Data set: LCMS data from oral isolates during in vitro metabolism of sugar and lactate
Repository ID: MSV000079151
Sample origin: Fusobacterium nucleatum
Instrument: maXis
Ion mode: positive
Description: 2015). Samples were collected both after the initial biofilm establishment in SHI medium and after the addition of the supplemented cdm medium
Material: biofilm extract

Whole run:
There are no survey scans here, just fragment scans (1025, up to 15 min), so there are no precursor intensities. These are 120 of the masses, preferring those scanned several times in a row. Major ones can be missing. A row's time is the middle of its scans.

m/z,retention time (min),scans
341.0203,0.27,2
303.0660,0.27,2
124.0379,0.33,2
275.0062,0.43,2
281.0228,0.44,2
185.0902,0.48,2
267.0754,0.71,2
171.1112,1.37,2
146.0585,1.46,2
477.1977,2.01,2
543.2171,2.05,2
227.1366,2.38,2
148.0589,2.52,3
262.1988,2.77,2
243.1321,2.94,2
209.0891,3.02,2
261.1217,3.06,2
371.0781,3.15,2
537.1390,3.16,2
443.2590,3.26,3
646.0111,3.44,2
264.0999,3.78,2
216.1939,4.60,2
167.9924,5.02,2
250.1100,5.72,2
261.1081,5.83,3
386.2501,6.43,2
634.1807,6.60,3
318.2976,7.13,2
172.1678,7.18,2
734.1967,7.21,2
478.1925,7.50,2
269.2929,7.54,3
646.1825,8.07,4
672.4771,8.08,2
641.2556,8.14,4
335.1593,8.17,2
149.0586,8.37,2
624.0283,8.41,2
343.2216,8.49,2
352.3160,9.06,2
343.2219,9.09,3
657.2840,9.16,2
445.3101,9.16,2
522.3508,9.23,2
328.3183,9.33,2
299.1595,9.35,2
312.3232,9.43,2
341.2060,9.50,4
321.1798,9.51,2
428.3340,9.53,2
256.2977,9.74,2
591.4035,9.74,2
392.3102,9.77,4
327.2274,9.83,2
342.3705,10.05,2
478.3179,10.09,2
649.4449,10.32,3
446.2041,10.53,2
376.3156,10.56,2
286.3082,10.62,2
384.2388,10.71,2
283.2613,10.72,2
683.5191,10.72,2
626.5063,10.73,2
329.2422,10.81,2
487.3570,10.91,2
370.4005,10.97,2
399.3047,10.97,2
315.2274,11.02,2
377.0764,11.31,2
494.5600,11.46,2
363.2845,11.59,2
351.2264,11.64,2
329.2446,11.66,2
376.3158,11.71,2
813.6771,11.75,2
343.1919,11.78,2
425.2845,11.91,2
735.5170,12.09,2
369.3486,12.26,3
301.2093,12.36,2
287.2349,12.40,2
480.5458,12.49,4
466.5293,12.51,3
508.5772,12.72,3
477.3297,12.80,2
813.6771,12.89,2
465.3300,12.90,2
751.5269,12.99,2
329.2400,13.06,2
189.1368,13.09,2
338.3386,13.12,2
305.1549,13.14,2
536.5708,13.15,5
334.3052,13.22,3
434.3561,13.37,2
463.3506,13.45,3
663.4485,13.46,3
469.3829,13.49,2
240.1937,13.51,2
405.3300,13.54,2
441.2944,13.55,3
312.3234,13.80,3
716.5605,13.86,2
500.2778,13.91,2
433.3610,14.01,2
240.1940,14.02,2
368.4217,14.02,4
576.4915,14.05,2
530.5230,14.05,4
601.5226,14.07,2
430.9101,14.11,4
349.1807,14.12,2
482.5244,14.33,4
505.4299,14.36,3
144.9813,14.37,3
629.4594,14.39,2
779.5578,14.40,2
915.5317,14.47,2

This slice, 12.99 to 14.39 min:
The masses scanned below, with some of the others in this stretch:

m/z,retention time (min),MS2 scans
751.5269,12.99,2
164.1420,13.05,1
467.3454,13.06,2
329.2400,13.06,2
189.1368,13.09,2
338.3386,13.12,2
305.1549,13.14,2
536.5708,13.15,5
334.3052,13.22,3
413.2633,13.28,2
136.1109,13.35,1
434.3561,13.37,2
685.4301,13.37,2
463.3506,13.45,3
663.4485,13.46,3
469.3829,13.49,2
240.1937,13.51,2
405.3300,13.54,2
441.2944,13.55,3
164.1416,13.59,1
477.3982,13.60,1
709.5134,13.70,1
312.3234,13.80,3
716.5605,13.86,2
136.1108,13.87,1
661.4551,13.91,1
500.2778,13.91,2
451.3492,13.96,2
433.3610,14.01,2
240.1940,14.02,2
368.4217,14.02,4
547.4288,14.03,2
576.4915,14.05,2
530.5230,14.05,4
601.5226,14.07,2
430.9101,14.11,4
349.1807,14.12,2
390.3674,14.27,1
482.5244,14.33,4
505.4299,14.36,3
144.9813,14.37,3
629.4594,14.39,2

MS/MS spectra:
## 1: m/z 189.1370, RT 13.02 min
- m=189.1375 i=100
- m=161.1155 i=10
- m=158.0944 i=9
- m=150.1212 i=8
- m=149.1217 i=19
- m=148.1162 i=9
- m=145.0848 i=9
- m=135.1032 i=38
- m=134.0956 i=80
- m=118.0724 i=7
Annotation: Composition C12H17N2+; not identified further. This scan alone may not settle the call. (p = 0.97).
Peak assignments:
- 134.0956 C9H12N+ (loss of C3H5N)
- 158.0944 C11H12N+ (loss of CH5N)
- 189.1375 C12H17N2+ precursor

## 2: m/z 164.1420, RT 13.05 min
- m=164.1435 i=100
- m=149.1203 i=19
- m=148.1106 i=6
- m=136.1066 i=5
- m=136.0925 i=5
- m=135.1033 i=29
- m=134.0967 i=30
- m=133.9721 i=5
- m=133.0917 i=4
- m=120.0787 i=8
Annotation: Ion C11H18N+, likely [M+H]+ of C11H17N; structure open. (p = 0.96). Likely class: Pyridines and derivatives.
Peak assignments:
- 120.0787 C8H10N+ (loss of C3H8)
- 134.0967 C9H12N+ (loss of C2H6)
- 148.1106 C10H14N+ (loss of CH4)
- 164.1435 C11H18N+ precursor

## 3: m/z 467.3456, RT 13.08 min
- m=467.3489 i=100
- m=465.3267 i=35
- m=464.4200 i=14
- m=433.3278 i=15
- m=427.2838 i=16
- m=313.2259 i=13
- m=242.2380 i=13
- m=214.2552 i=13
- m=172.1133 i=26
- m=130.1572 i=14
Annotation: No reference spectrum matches. No formula scored well. By mass alone: 130.1572 C8H20N+.

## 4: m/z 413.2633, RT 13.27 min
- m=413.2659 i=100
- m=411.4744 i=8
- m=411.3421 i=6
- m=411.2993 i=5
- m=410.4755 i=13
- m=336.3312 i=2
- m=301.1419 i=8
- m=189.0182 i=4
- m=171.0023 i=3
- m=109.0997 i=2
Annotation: Best ion formula, uncertain: C24H38NaO4+. This scan alone may not settle the call.

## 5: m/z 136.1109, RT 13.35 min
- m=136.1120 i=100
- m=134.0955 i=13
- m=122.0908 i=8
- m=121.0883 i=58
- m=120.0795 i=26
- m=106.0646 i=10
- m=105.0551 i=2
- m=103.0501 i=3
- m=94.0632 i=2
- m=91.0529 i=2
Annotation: Composition C9H14N+; not identified further. (p = 1.00). Likely class: Pyridines and derivatives.
Peak assignments:
- 106.0646 C7H8N+ (loss of C2H6)
- 120.0795 C8H10N+ (loss of CH4)
- 136.1120 C9H14N+ precursor

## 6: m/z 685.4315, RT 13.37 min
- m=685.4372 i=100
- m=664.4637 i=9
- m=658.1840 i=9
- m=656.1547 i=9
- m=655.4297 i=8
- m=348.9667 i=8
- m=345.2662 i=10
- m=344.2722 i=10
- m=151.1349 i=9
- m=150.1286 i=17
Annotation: Best ion formula, uncertain: C42H63NaO4P+. Another ion of the same compound would help confirm this.

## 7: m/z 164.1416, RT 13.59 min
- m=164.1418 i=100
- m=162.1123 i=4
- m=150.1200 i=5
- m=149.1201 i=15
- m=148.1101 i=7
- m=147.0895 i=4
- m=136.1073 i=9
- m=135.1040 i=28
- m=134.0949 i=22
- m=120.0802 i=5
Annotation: Ion C11H18N+, likely [M+H]+ of C11H17N; structure open. (p = 0.98). Likely class: Pyridines and derivatives.
Peak assignments:
- 120.0802 C8H10N+ (loss of C3H8)
- 134.0949 C9H12N+ (loss of C2H6)
- 148.1101 C10H14N+ (loss of CH4)
- 164.1418 C11H18N+ precursor

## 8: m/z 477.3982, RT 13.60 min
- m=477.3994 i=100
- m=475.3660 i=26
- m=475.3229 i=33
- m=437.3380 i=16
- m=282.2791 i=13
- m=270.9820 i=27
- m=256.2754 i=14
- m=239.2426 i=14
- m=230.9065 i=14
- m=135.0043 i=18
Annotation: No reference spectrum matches. No formula scored well.

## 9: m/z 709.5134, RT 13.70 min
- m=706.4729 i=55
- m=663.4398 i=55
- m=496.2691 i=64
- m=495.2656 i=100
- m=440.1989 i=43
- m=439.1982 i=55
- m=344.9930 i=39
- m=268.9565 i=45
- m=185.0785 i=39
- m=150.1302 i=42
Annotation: Best ion formula, uncertain: C39H75NaO7P+. Another ion of the same compound would help confirm this.

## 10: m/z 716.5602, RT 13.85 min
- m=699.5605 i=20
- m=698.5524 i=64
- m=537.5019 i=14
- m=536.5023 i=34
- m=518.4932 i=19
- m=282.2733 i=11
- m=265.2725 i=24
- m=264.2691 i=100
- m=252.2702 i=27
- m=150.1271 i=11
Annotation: Best ion formula, uncertain: C40H79NO7P+. (p = 0.77).
Peak assignments:
- 150.1271 C10H16N+
- 252.2702 C17H34N+
- 264.2691 C18H34N+
- 518.4932 C34H64NO2+
- 536.5023 C34H66NO3+
- 537.5019 C38H65O+
- 698.5524 C40H77NO6P+ (loss of H2O)

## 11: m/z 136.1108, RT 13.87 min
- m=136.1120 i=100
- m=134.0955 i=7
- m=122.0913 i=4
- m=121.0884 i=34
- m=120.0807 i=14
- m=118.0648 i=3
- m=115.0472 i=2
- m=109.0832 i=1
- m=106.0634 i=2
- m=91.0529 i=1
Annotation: Composition C9H14N+; not identified further. (p = 0.92).
Peak assignments:
- 91.0529 C7H7+ (loss of C2H7N)
- 106.0634 C7H8N+ (loss of C2H6)
- 120.0807 C8H10N+ (loss of CH4)
- 136.1120 C9H14N+ precursor

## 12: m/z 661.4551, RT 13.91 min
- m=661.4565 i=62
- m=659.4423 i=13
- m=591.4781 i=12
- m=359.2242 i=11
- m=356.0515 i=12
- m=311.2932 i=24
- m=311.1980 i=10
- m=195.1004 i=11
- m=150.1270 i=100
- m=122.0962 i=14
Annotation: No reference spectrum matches. No formula scored well.

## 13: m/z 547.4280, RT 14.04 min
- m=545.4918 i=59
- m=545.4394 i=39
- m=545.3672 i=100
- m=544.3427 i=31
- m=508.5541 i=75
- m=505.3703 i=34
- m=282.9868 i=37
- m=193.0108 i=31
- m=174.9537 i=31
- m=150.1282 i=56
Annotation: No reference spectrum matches. No formula scored well. By mass alone: 150.1282 C10H16N+.

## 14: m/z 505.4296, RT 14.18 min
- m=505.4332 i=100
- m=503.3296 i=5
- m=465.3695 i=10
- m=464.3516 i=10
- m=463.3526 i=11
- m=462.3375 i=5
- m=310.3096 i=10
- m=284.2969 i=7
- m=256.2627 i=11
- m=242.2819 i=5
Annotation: Best ion formula, uncertain: C29H58N2NaO3+. This scan alone may not settle the call.

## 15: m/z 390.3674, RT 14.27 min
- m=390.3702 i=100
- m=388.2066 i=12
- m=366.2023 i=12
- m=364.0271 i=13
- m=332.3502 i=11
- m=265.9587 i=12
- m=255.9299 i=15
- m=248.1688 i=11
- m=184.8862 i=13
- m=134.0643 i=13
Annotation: Best ion formula, uncertain: C24H49NNaO+. Another ion of the same compound would help confirm this.

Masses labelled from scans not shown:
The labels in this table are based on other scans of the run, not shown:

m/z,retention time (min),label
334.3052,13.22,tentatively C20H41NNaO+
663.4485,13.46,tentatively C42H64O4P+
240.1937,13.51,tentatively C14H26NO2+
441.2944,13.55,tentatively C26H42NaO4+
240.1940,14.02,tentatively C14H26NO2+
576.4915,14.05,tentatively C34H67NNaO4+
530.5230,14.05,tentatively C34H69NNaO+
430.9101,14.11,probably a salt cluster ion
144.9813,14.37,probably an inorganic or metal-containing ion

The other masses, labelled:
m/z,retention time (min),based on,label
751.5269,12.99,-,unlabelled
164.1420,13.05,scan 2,probably C11H17N [M+H]+
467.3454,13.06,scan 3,unlabelled
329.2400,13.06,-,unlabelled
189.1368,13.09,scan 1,probably C12H17N2+
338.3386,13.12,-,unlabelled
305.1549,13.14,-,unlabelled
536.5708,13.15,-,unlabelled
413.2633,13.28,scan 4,tentatively C24H38NaO4+
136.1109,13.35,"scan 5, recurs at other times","C9H14N+ (perhaps background, or a peak's tail)"
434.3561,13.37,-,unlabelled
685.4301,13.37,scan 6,tentatively C42H63NaO4P+
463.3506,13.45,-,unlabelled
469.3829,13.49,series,"probably a PEG-type polymer or detergent, in a series 44.026 Da apart in neutral mass"
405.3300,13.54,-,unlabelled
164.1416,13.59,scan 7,probably C11H17N [M+H]+
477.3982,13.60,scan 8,unlabelled
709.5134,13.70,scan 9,tentatively C39H75NaO7P+
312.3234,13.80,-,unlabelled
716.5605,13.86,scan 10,tentatively C40H79NO7P+
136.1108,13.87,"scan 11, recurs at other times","C9H14N+ (perhaps background, or a peak's tail)"
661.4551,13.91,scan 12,unlabelled
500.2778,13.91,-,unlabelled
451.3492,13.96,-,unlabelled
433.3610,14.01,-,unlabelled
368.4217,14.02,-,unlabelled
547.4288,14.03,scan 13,unlabelled
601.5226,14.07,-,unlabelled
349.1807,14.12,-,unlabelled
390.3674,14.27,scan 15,tentatively C24H49NNaO+
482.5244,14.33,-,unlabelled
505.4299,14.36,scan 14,tentatively C29H58N2NaO3+
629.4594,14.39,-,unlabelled